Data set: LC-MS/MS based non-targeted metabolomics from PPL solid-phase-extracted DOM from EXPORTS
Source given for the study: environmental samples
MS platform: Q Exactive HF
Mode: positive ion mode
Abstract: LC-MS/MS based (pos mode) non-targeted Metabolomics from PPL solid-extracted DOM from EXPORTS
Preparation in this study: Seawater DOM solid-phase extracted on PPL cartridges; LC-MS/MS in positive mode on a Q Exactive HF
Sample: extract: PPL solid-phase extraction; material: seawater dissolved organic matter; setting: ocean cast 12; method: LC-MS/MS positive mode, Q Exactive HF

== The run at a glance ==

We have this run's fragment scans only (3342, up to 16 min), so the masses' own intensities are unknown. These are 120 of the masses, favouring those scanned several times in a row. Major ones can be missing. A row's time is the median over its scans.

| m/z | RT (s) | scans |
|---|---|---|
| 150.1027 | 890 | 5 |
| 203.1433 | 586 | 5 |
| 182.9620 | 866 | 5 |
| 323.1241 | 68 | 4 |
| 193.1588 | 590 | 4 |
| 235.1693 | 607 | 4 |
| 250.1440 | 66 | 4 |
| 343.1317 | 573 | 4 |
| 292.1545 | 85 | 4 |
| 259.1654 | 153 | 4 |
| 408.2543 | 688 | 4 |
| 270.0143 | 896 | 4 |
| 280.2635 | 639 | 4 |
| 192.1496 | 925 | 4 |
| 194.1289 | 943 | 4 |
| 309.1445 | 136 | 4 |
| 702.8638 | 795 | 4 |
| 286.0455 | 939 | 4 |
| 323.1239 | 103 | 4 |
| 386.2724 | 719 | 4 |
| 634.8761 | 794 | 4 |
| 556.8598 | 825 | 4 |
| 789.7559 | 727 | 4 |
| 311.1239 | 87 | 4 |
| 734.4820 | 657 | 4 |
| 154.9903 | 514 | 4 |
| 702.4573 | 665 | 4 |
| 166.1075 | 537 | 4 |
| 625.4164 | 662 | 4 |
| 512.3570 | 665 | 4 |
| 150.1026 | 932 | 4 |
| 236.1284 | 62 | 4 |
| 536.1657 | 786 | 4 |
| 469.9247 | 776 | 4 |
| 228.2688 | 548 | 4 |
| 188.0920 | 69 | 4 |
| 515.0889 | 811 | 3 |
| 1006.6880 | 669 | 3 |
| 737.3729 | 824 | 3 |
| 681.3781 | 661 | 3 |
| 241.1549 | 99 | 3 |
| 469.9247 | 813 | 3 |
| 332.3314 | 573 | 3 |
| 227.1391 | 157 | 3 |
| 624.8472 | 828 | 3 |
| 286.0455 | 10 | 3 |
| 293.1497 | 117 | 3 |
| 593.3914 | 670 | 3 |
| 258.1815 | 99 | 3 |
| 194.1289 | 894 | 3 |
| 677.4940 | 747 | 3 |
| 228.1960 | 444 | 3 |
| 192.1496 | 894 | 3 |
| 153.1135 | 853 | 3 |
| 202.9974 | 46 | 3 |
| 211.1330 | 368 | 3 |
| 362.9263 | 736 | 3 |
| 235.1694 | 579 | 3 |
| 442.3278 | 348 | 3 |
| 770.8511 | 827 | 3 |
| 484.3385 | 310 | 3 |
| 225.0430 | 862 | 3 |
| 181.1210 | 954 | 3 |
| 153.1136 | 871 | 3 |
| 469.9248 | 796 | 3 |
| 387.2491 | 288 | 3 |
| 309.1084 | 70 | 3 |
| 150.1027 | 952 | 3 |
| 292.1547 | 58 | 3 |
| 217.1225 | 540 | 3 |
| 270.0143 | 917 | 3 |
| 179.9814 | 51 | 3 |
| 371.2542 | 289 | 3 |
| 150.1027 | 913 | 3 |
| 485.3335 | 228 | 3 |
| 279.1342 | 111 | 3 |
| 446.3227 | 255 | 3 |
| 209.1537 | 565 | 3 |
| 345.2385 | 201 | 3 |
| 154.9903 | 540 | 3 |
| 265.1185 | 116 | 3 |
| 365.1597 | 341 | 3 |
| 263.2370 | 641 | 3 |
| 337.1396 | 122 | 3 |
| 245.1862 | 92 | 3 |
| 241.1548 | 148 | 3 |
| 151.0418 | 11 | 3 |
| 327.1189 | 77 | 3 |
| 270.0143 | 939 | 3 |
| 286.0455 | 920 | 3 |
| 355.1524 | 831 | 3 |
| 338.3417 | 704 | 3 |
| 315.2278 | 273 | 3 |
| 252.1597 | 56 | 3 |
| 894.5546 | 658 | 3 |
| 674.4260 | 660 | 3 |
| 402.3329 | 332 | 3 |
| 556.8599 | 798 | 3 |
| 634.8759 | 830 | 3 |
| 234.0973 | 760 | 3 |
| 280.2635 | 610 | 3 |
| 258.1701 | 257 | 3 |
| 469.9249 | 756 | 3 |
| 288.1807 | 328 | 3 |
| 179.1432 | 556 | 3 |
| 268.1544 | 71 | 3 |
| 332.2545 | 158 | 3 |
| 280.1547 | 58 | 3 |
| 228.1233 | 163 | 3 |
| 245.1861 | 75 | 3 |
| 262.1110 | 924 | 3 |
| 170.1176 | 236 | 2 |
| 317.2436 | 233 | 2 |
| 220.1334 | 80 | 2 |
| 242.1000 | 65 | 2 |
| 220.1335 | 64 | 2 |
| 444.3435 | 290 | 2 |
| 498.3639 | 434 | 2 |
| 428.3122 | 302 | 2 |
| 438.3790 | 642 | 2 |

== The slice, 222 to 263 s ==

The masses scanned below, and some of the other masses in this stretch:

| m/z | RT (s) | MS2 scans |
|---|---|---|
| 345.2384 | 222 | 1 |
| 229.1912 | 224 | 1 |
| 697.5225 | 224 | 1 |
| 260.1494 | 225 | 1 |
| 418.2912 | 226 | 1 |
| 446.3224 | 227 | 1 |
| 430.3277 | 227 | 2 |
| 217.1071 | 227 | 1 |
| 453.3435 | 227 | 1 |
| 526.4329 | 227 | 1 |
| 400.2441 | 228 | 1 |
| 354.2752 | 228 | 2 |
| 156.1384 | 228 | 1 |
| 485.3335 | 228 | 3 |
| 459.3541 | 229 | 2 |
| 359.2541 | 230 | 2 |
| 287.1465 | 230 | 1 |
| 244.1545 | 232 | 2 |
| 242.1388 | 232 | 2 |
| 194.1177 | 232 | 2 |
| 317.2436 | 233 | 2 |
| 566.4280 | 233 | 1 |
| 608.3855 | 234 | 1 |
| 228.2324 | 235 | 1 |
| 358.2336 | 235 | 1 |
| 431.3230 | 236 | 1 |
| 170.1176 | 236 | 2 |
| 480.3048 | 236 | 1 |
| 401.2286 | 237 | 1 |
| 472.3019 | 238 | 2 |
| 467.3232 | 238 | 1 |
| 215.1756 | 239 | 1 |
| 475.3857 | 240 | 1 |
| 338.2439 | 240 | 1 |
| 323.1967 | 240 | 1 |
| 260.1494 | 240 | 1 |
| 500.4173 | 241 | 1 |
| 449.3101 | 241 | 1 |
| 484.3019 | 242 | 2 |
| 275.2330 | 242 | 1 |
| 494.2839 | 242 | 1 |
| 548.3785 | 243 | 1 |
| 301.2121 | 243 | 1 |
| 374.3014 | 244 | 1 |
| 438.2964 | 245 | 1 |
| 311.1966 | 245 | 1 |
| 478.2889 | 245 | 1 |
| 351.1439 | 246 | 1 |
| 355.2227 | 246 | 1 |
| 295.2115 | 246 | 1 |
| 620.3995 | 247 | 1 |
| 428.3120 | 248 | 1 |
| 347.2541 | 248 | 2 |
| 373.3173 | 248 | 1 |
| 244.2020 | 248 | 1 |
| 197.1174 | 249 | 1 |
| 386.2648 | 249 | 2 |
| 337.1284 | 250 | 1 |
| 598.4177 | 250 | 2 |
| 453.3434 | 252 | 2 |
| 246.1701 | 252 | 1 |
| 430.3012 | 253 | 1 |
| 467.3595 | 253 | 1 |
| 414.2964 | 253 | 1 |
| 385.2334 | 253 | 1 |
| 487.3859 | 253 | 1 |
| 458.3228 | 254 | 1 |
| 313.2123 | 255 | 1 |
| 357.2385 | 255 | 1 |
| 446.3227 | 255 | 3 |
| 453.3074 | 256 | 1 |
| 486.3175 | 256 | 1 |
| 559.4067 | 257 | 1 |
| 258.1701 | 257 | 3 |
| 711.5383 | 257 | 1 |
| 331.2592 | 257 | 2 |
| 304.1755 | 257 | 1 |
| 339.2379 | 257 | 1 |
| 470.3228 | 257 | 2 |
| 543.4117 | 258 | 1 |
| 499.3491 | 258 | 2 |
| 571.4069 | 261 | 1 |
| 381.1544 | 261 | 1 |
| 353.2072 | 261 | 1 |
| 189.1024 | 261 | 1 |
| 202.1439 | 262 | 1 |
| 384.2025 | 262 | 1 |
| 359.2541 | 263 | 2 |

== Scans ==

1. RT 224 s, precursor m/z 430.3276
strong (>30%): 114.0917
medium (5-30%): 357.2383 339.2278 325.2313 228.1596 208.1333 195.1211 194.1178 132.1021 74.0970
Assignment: Tentative formulas, best first: C22H44N3O5+ 0.37. By mass alone: 132.1021 C6H14NO2+, 114.0917 C6H12NO+, 74.0970 C4H12N+.

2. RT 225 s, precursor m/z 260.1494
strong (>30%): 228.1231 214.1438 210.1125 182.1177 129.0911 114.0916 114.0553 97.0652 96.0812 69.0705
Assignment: Ion C12H22NO5+, likely [M+H]+ of C12H21NO5; structure open. Estimated probability 1.00. Likely class: Fatty Acyls.
Annotated peaks: 69.0705 C5H9+ (loss of C7H13NO5) | 96.0812 C6H10N+ (loss of C6H12O5) | 97.0652 C6H9O+ (loss of C6H13NO4) | 114.0553 C5H8NO2+ (loss of C7H14O3) | 114.0916 C6H12NO+ (loss of C6H10O4) | 129.0911 C7H13O2+ (loss of C5H9NO3) | 182.1177 C10H16NO2+ (loss of C2H6O3) | 210.1125 C11H16NO3+ | 214.1438 C11H20NO3+ (loss of CH2O2) | 228.1231 C11H18NO4+ (loss of CH4O)
Candidates for C12H21NO5 [M+H]+, with the chance of each: 15% COC(=O)CCCCCNC(=O)CCCC(=O)O (in silico) | 5% 6-(5-carboxypentylamino)-6-oxohexanoic acid, O=C(O)CCCCCNC(=O)CCCCC(=O)O | 80% something else

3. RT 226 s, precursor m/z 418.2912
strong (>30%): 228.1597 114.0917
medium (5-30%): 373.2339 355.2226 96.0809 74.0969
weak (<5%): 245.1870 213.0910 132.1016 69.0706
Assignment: Ion formula C20H40N3O6+; adduct and structure open. This ion alone may not settle the call. Estimated probability 0.93.
Annotated peaks: 74.0969 C4H12N+ | 96.0809 C6H10N+ | 114.0917 C6H12NO+ | 132.1016 C6H14NO2+ | 228.1597 C12H22NO3+ (loss of C8H18N2O3) | 245.1870 C12H25N2O3+ (loss of C8H15NO3) | 373.2339 C18H33N2O6+ (loss of C2H7N)

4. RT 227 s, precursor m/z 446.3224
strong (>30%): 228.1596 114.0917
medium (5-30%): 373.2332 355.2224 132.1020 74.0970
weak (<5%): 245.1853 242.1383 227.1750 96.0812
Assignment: Ion C22H44N3O6+, likely [M+NH4]+ of C22H40N2O6; structure open. Estimated probability 0.95. Likely class: Fatty Acyls.
Annotated peaks: 74.0970 C4H12N+ | 114.0917 C6H12NO+ | 132.1020 C6H14NO2+ | 228.1596 C12H22NO3+
Candidates for C22H40N2O6 [M+NH4]+, with the chance of each: 14% CC(C)(C)OC(=O)CCCCC(=O)NCCCCCC(=O)NCCCCCC(=O)O (in silico) | 86% something else

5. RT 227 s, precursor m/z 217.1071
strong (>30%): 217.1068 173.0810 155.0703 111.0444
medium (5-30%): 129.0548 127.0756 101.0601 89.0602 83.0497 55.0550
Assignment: Ion C10H17O5+, likely [M+H]+ of C10H16O5; structure open. Estimated probability 0.88.
Annotated peaks: 55.0550 C4H7+ (loss of C6H10O5) | 83.0497 C5H7O+ (loss of C5H10O4) | 89.0602 C4H9O2+ (loss of C6H8O3) | 101.0601 C5H9O2+ (loss of C5H8O3) | 111.0444 C6H7O2+ (loss of C4H10O3) | 127.0756 C7H11O2+ (loss of C3H6O3) | 129.0548 C6H9O3+ (loss of C4H8O2) | 155.0703 C8H11O3+ (loss of C2H6O2) | 173.0810 C8H13O4+ (loss of C2H4O) | 217.1068 C10H17O5+ precursor

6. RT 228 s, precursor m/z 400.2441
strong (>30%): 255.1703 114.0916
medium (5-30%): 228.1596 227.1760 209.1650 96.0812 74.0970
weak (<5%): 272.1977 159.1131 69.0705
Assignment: Ion formula C19H34N3O6+; adduct and structure open. This ion alone may not settle the call. Estimated probability 0.91.
Annotated peaks: 69.0705 C5H9+ | 74.0970 C4H12N+ | 96.0812 C6H10N+ | 114.0916 C6H12NO+ | 209.1650 C12H21N2O+ (loss of C7H13NO5) | 227.1760 C12H23N2O2+ (loss of C7H11NO4) | 228.1596 C12H22NO3+ (loss of C7H12N2O3) | 255.1703 C13H23N2O3+ (loss of C6H11NO3)

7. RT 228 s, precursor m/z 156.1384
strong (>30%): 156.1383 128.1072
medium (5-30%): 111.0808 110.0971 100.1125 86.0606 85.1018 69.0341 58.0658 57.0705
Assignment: Ion formula C9H18NO+; adduct and structure open. Estimated probability 1.00.
Annotated peaks: 57.0705 C4H9+ (loss of C5H9NO) | 58.0658 C3H8N+ (loss of C6H10O) | 69.0341 C4H5O+ (loss of C5H13N) | 85.1018 C6H13+ (loss of C3H5NO) | 86.0606 C4H8NO+ (loss of C5H10) | 100.1125 C6H14N+ (loss of C3H4O) | 110.0971 C7H12N+ (loss of C2H6O) | 111.0808 C7H11O+ (loss of C2H7N) | 128.1072 C7H14NO+ (loss of C2H4) | 156.1383 C9H18NO+ precursor

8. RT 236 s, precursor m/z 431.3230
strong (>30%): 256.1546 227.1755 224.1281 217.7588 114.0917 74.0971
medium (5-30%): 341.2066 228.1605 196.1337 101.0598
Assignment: Tentative formulas, best first: C21H43N4O5+ 0.29. By mass alone: 114.0917 C6H12NO+, 101.0598 C5H9O2+, 74.0971 C4H12N+.

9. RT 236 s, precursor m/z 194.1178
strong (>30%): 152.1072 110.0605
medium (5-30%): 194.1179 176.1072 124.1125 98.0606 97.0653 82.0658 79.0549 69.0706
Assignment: Ion formula C11H16NO2+; adduct and structure open. Estimated probability 1.00.
Annotated peaks: 69.0706 C5H9+ (loss of C6H7NO2) | 79.0549 C6H7+ (loss of C5H9NO2) | 82.0658 C5H8N+ (loss of C6H8O2) | 97.0653 C6H9O+ (loss of C5H7NO) | 98.0606 C5H8NO+ (loss of C6H8O) | 110.0605 C6H8NO+ (loss of C5H8O) | 124.1125 C8H14N+ (loss of C3H2O2) | 152.1072 C9H14NO+ (loss of C2H2O) | 176.1072 C11H14NO+ (loss of H2O) | 194.1179 C11H16NO2+ precursor

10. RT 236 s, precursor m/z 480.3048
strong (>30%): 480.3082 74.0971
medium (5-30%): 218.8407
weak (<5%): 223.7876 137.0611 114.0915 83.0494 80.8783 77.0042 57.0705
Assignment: Ion C23H43N3NaO6+, likely [M+Na]+ of C23H43N3O6; structure open. This ion alone may not settle the call. Estimated probability 0.87.
Annotated peaks: 57.0705 C4H9+ | 74.0971 C4H12N+ | 83.0494 C5H7O+ | 114.0915 C6H12NO+ | 137.0611 C8H9O2+ | 480.3082 C23H43N3NaO6+ precursor

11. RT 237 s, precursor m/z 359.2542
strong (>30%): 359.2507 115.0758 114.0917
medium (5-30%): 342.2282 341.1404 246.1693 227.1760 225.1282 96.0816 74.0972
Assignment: Ion C18H35N2O5+, likely [M+H]+ of C18H34N2O5; structure open. Estimated probability 0.90. Likely class: Fatty Acyls.
Annotated peaks: 74.0972 C4H12N+ | 96.0816 C6H10N+ | 114.0917 C6H12NO+ | 115.0758 C6H11O2+ | 227.1760 C12H23N2O2+ (loss of C6H12O3) | 342.2282 C18H32NO5+ (loss of NH3)

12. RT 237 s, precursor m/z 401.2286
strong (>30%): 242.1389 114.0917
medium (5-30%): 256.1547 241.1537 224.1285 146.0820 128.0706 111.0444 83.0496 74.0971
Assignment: Ion C19H33N2O7+, likely [M+H]+ of C19H32N2O7; structure open. Estimated probability 0.83.
Annotated peaks: 74.0971 C4H12N+ | 83.0496 C5H7O+ | 111.0444 C6H7O2+ | 114.0917 C6H12NO+ | 128.0706 C6H10NO2+ | 146.0820 C6H12NO3+ | 224.1285 C12H18NO3+ (loss of C7H15NO4) | 242.1389 C12H20NO4+ (loss of C7H13NO3) | 256.1547 C13H22NO4+ (loss of C6H11NO3)

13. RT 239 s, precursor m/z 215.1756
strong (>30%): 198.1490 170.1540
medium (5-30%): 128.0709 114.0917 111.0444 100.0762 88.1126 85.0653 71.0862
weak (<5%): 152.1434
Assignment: Ion C11H23N2O2+, likely [M+H]+ of C11H22N2O2; structure open. Estimated probability 0.98. Likely class: Fatty Acyls.
Annotated peaks: 71.0862 C5H11+ (loss of C6H12N2O2) | 85.0653 C5H9O+ (loss of C6H14N2O) | 88.1126 C5H14N+ (loss of C6H9NO2) | 100.0762 C5H10NO+ (loss of C6H13NO) | 111.0444 C6H7O2+ | 114.0917 C6H12NO+ (loss of C5H11NO) | 128.0709 C6H10NO2+ (loss of C5H13N) | 170.1540 C10H20NO+ (loss of CH3NO) | 198.1490 C11H20NO2+ (loss of NH3)
Candidates for C11H22N2O2 [M+H]+, with the chance of each: 38% N'-pentylhexanediamide, CCCCCNC(=O)CCCCC(N)=O | 7% CCC(C)CNC(=O)CCCCC(N)=O (in silico) | 4% N'-(3-methylbutyl)hexanediamide, CC(C)CCNC(=O)CCCCC(N)=O | 51% something else

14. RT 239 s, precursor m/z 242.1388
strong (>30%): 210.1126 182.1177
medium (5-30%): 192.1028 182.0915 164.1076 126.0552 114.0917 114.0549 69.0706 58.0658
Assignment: Ion formula C12H20NO4+; adduct and structure open. Estimated probability 1.00.
Annotated peaks: 58.0658 C3H8N+ (loss of C9H12O4) | 69.0706 C5H9+ (loss of C7H11NO4) | 114.0549 C5H8NO2+ (loss of C7H12O2) | 114.0917 C6H12NO+ (loss of C6H8O3) | 126.0552 C6H8NO2+ (loss of C6H12O2) | 164.1076 C10H14NO+ (loss of C2H6O3) | 182.1177 C10H16NO2+ (loss of C2H4O2) | 192.1028 C11H14NO2+ | 210.1126 C11H16NO3+ (loss of CH4O)

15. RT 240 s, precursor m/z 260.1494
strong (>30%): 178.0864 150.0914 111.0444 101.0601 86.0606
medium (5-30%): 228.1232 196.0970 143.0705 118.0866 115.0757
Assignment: Ion C12H22NO5+, likely [M+H]+ of C12H21NO5; structure open. Estimated probability 0.99.
Annotated peaks: 86.0606 C4H8NO+ (loss of C8H14O4) | 101.0601 C5H9O2+ (loss of C7H13NO3) | 111.0444 C6H7O2+ (loss of C6H15NO3) | 115.0757 C6H11O2+ (loss of C6H11NO3) | 118.0866 C5H12NO2+ (loss of C7H10O3) | 143.0705 C7H11O3+ (loss of C5H11NO2) | 150.0914 C9H12NO+ | 178.0864 C10H12NO2+ | 196.0970 C10H14NO3+ | 228.1232 C11H18NO4+ (loss of CH4O)

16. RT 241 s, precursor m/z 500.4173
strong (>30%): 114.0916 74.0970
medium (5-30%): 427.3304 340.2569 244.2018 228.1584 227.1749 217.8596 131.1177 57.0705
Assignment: By mass alone: 114.0916 C6H12NO+, 74.0970 C4H12N+, 57.0705 C4H9+.

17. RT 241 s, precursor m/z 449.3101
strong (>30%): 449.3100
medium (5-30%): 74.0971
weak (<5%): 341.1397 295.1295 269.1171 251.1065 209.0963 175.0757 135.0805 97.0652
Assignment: Ion C22H42N4NaO4+, likely [M+Na]+ of C22H42N4O4; structure open. This ion alone may not settle the call. Estimated probability 0.77.
Annotated peaks: 74.0971 C4H12N+ | 97.0652 C6H9O+ | 135.0805 C9H11O+ | 175.0757 C11H11O2+ | 209.0963 C15H13O+ | 449.3100 C22H42N4NaO4+ precursor

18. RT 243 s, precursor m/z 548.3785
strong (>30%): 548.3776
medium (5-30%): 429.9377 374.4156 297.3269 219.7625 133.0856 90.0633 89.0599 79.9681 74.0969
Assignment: Tentative composition C27H51N5NaO5+. This ion alone may not settle the call. Estimated probability 0.72.
Annotated peaks: 74.0969 C4H12N+ | 297.3269 C19H41N2+ | 548.3776 C27H51N5NaO5+ precursor

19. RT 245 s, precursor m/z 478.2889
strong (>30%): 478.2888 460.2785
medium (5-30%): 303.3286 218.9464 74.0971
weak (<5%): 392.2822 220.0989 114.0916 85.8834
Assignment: Tentative formulas, best first: C29H40N3OS+ 0.61. If right, neutral C29H39N3OS, [M+H]+. Under C29H40N3OS+: assigned product ions: 460.2785 C29H38N3S+, 114.0916 C6H12NO+, 74.0971 C4H12N+. Precursor loses H2O to 460.2785.

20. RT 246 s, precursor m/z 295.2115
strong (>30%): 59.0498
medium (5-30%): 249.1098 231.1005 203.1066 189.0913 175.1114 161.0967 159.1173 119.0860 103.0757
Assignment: Ion C14H31O6+, likely [M+H]+ of C14H30O6; structure open. Estimated probability 0.80.
Annotated peaks: 59.0498 C3H7O+ | 103.0757 C5H11O2+ (loss of C9H20O4) | 119.0860 C9H11+ | 159.1173 C12H15+ | 161.0967 C11H13O+

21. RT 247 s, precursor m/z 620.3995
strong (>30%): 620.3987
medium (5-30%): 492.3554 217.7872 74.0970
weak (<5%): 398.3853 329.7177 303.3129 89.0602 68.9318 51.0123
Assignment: Ion C30H55N5NaO7+, likely [M+Na]+ of C30H55N5O7; structure open. This ion alone may not settle the call. Estimated probability 0.77.
Annotated peaks: 74.0970 C4H12N+ | 303.3129 C16H39N4O+ | 492.3554 C26H46N5O4+ (loss of C4H9NaO3) | 620.3987 C30H55N5NaO7+ precursor

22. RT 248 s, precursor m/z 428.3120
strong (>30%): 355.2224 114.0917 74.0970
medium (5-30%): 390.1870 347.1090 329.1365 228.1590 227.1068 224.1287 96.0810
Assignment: Tentative composition C22H42N3O5+. Estimated probability 0.57.
Annotated peaks: 74.0970 C4H12N+ | 96.0810 C6H10N+ | 114.0917 C6H12NO+ | 224.1287 C12H18NO3+ | 227.1068 C15H15O2+

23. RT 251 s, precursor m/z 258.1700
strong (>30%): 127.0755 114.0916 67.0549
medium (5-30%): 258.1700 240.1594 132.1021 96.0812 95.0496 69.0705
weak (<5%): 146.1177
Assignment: Ion formula C13H24NO4+; adduct and structure open. Estimated probability 0.99. Likely class: Fatty Acyls.
Annotated peaks: 67.0549 C5H7+ (loss of C8H17NO4) | 69.0705 C5H9+ (loss of C8H15NO4) | 95.0496 C6H7O+ (loss of C7H17NO3) | 96.0812 C6H10N+ (loss of C7H14O4) | 114.0916 C6H12NO+ (loss of C7H12O3) | 127.0755 C7H11O2+ (loss of C6H13NO2) | 132.1021 C6H14NO2+ (loss of C7H10O2) | 146.1177 C7H16NO2+ (loss of C6H8O2) | 240.1594 C13H22NO3+ (loss of H2O) | 258.1700 C13H24NO4+ precursor

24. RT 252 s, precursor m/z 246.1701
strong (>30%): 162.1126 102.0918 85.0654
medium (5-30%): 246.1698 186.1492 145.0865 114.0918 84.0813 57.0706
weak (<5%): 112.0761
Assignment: Ion formula C12H24NO4+; adduct and structure open. Estimated probability 1.00.
Annotated peaks: 57.0706 C4H9+ (loss of C8H15NO4) | 84.0813 C5H10N+ (loss of C7H14O4) | 85.0654 C5H9O+ (loss of C7H15NO3) | 102.0918 C5H12NO+ (loss of C7H12O3) | 112.0761 C6H10NO+ (loss of C6H14O3) | 114.0918 C6H12NO+ (loss of C6H12O3) | 145.0865 C7H13O3+ (loss of C5H11NO) | 162.1126 C7H16NO3+ (loss of C5H8O) | 186.1492 C10H20NO2+ (loss of C2H4O2) | 246.1698 C12H24NO4+ precursor

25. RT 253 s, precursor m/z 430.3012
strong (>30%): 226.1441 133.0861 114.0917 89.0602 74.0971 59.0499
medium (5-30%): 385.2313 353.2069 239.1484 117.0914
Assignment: By mass alone: 133.0861 C6H13O3+, 117.0914 C6H13O2+, 114.0917 C6H12NO+, 89.0602 C4H9O2+, 74.0971 C4H12N+. Possible markers: 133.0861 (polyethylene glycol unit), 89.0602 (polyethylene glycol unit).

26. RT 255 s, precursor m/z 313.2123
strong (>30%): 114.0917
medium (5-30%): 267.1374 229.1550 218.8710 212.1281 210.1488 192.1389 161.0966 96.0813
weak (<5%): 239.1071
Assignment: Tentative composition C16H29N2O4+. Estimated probability 0.52.
Annotated peaks: 96.0813 C6H10N+ | 114.0917 C6H12NO+ (loss of C10H17NO3) | 161.0966 C11H13O+ | 192.1389 C12H18NO+ (loss of C4H11NO3) | 210.1488 C12H20NO2+ (loss of C4H9NO2) | 212.1281 C11H18NO3+ (loss of C5H11NO) | 229.1550 C11H21N2O3+ (loss of C5H8O)

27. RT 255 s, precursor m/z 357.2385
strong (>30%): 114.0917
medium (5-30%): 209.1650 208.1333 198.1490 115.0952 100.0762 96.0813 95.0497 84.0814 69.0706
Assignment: Ion C18H33N2O5+, likely [M+H]+ of C18H32N2O5; structure open. Estimated probability 0.91.
Annotated peaks: 69.0706 C5H9+ | 84.0814 C5H10N+ | 95.0497 C6H7O+ | 96.0813 C6H10N+ | 100.0762 C5H10NO+ | 114.0917 C6H12NO+ | 198.1490 C11H20NO2+ (loss of C7H13NO3) | 208.1333 C12H18NO2+ (loss of C6H15NO3) | 209.1650 C12H21N2O+ (loss of C6H12O4)

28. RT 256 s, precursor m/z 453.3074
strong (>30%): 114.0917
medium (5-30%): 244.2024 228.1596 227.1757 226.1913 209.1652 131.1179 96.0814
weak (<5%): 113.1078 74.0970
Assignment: Tentative composition C23H41N4O5+. Estimated probability 0.58.
Annotated peaks: 74.0970 C4H12N+ | 96.0814 C6H10N+ | 113.1078 C6H13N2+ | 114.0917 C6H12NO+ | 131.1179 C6H15N2O+ | 209.1652 C12H21N2O+ | 226.1913 C12H24N3O+ | 227.1757 C12H23N2O2+ | 228.1596 C12H22NO3+ | 244.2024 C12H26N3O2+
Candidates for C23H40N4O5 [M+H]+, with the chance of each: 11% CC1CC(=O)N(CCCCCC(=O)NCCCCCC(=O)NCCCCCC(N)=O)C1=O (in silico) | 89% something else

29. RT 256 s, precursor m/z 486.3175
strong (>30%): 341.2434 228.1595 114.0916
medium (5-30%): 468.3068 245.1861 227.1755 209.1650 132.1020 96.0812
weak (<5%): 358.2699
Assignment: Ion formula C24H44N3O7+; adduct and structure open. Estimated probability 0.99. Likely class: Carboxylic acids and derivatives. May be an in-source fragment.
Annotated peaks: 96.0812 C6H10N+ | 114.0916 C6H12NO+ | 132.1020 C6H14NO2+ | 209.1650 C12H21N2O+ | 227.1755 C12H23N2O2+ | 228.1595 C12H22NO3+ | 245.1861 C12H25N2O3+

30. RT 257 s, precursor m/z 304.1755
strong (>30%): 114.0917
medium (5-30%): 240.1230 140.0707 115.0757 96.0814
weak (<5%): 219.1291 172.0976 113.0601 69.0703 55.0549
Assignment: Ion C14H26NO6+, likely [M+H]+ of C14H25NO6; structure open. Estimated probability 0.90.
Annotated peaks: 69.0703 C5H9+ | 96.0814 C6H10N+ | 114.0917 C6H12NO+ (loss of C8H14O5) | 115.0757 C6H11O2+ (loss of C8H15NO4) | 140.0707 C7H10NO2+ (loss of C7H16O4) | 172.0976 C8H14NO3+ (loss of C6H12O3) | 240.1230 C12H18NO4+

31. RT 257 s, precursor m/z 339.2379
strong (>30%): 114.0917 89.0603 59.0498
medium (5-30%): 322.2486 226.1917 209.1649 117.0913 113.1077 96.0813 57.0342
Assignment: Ion C16H35O7+, likely [M+H]+ of C16H34O7; structure open. Estimated probability 0.82. Likely class: Organooxygen compounds.
Annotated peaks: 57.0342 C3H5O+ | 59.0498 C3H7O+ | 89.0603 C4H9O2+ | 117.0913 C6H13O2+
Candidates for C16H34O7 [M+H]+, with the chance of each: 9% CC(O)COC(C)COC(C)COC(C)COCCOCCO | 9% COCC(O)COC(C)COC(C)COC(C)COC(C)CO | 6% CC(O)COC(C)COC(C)COC(CO)CC(O)CCCO | 76% something else

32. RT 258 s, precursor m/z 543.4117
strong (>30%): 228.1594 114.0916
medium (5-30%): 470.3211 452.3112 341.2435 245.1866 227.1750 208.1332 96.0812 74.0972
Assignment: Tentative formulas, best first: C28H55N4O6+ 0.09. By mass alone: 114.0916 C6H12NO+, 96.0812 C6H10N+, 74.0972 C4H12N+.

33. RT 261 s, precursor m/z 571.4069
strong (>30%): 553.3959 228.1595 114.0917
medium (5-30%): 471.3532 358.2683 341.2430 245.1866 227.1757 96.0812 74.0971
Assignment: Ion C29H55N4O7+, likely [M+H]+ of C29H54N4O7; structure open. Estimated probability 0.94.
Annotated peaks: 74.0971 C4H12N+ | 96.0812 C6H10N+ | 114.0917 C6H12NO+ | 227.1757 C12H23N2O2+ | 228.1595 C12H22NO3+ | 245.1866 C12H25N2O3+
Candidates for C29H54N4O7 [M+H]+, with the chance of each: 43% CC(C)(C)OC(=O)NCCCCCC(=O)NCCCCCC(=O)NCCCCCC(=O)NCCCCCC(=O)O | 57% something else

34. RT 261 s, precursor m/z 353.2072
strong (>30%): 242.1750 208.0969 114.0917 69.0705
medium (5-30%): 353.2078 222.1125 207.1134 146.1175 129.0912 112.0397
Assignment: Ion C18H29N2O5+, likely [M+H]+ of C18H28N2O5; structure open. Estimated probability 0.94.
Annotated peaks: 69.0705 C5H9+ | 112.0397 C5H6NO2+ | 114.0917 C6H12NO+ | 129.0912 C7H13O2+ | 146.1175 C7H16NO2+ | 207.1134 C11H15N2O2+ (loss of C7H14O3) | 208.0969 C11H14NO3+ (loss of C7H15NO2) | 222.1125 C12H16NO3+ (loss of C6H13NO2) | 242.1750 C13H24NO3+ (loss of C5H5NO2) | 353.2078 C18H29N2O5+ precursor

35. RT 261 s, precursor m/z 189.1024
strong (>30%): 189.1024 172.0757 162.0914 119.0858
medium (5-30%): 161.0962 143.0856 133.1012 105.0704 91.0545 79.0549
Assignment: Ion formula C11H13N2O+; adduct and structure open. Estimated probability 0.95.
Annotated peaks: 79.0549 C6H7+ (loss of C5H6N2O) | 91.0545 C7H7+ (loss of C4H6N2O) | 105.0704 C8H9+ (loss of C3H4N2O) | 119.0858 C9H11+ (loss of C2H2N2O) | 133.1012 C10H13+ (loss of CN2O) | 162.0914 C10H12NO+ (loss of HCN) | 172.0757 C11H10NO+ (loss of NH3) | 189.1024 C11H13N2O+ precursor

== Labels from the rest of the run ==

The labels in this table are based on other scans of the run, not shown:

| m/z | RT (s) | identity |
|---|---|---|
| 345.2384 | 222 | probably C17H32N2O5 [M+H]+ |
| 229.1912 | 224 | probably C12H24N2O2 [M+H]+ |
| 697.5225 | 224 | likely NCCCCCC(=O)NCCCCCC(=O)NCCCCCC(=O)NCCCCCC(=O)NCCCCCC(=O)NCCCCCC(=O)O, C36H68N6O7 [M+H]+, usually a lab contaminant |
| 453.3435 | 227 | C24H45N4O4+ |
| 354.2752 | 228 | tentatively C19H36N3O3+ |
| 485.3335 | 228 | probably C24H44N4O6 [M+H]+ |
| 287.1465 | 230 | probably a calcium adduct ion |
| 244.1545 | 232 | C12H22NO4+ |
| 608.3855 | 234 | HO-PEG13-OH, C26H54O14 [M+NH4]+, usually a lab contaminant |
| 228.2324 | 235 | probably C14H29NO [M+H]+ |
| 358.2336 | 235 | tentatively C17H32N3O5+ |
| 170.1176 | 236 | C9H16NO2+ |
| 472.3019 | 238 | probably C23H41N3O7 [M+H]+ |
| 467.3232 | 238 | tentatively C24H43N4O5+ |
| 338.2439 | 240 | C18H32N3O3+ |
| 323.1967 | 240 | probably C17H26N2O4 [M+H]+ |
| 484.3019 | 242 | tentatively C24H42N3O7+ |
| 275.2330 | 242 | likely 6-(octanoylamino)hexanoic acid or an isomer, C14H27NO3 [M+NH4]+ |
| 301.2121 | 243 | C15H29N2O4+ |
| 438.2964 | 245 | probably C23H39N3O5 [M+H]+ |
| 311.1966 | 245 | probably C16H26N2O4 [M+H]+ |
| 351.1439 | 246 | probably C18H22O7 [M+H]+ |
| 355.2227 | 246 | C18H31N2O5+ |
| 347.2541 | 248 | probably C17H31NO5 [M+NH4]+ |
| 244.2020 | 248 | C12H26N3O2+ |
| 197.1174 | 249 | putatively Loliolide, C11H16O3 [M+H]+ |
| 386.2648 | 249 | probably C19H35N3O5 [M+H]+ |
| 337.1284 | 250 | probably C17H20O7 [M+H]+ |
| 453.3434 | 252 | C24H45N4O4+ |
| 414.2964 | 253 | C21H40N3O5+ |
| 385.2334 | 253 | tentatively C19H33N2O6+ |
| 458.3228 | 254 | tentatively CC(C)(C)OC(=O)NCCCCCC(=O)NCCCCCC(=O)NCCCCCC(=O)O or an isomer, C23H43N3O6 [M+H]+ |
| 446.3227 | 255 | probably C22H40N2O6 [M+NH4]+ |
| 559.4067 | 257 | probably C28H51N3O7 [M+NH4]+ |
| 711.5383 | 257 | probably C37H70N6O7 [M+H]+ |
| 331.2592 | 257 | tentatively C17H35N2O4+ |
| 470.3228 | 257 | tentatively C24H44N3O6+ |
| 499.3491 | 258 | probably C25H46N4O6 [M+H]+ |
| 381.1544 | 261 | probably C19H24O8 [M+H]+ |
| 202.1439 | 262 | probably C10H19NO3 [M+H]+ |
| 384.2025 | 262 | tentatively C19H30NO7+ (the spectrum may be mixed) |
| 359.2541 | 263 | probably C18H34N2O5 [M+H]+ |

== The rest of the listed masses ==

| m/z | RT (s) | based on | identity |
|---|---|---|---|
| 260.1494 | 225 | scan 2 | probably C12H21NO5 [M+H]+ |
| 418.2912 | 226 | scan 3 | probably C20H40N3O6+ |
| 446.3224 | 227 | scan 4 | probably C22H40N2O6 [M+NH4]+ |
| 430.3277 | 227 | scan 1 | unassigned |
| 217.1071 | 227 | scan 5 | probably C10H16O5 [M+H]+ |
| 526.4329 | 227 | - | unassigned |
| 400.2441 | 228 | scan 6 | probably C19H34N3O6+ |
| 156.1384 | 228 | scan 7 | C9H18NO+ |
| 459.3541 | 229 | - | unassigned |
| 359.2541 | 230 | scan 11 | probably C18H34N2O5 [M+H]+ |
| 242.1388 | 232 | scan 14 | C12H20NO4+ |
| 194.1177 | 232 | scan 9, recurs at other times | C11H16NO2+ (perhaps background, or a peak's tail) |
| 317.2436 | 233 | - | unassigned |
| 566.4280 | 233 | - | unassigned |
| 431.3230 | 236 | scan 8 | unassigned |
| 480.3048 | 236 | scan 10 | probably C23H43N3O6 [M+Na]+ |
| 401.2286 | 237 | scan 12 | probably C19H32N2O7 [M+H]+ |
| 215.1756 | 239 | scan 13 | probably C11H22N2O2 [M+H]+ |
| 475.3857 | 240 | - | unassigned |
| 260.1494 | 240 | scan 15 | probably C12H21NO5 [M+H]+ |
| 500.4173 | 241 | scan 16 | unassigned |
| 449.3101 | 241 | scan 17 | probably C22H42N4O4 [M+Na]+ |
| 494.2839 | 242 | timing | probably [M+Na]+ of the molecule that gives 472.3019 (C23H41N3O7) |
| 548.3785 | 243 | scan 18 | tentatively C27H51N5NaO5+ |
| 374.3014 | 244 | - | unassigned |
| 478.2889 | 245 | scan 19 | unassigned |
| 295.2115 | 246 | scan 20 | probably C14H30O6 [M+H]+ |
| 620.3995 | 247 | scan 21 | probably C30H55N5O7 [M+Na]+ |
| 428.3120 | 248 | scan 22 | tentatively C22H42N3O5+ |
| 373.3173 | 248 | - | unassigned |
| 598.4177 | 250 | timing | probably [M+H]+ of the molecule that gives 620.3995 (C30H55N5O7) |
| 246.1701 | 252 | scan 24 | C12H24NO4+ |
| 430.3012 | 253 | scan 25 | unassigned |
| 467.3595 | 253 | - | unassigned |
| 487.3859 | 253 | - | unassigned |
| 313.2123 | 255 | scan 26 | tentatively C16H29N2O4+ |
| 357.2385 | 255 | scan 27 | probably C18H32N2O5 [M+H]+ |
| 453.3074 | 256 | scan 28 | tentatively C23H41N4O5+ |
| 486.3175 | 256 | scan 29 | C24H44N3O7+ |
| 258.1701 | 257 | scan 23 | C13H24NO4+ |
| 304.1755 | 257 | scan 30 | probably C14H25NO6 [M+H]+ |
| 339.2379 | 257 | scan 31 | probably C16H34O7 [M+H]+ |
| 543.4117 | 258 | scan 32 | unassigned |
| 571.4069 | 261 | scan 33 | probably C29H54N4O7 [M+H]+ |
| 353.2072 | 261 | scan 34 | probably C18H28N2O5 [M+H]+ |
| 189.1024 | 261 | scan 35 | C11H13N2O+ |

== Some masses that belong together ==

- At 238 s, 2 masses probably come from one molecule, C23H41N3O7: 472.3019 [M+H]+ and 494.2839 [M+Na]+.
- At 247 s, 2 masses probably come from one molecule, C30H55N5O7: 620.3995 [M+Na]+ and 598.4177 [M+H]+.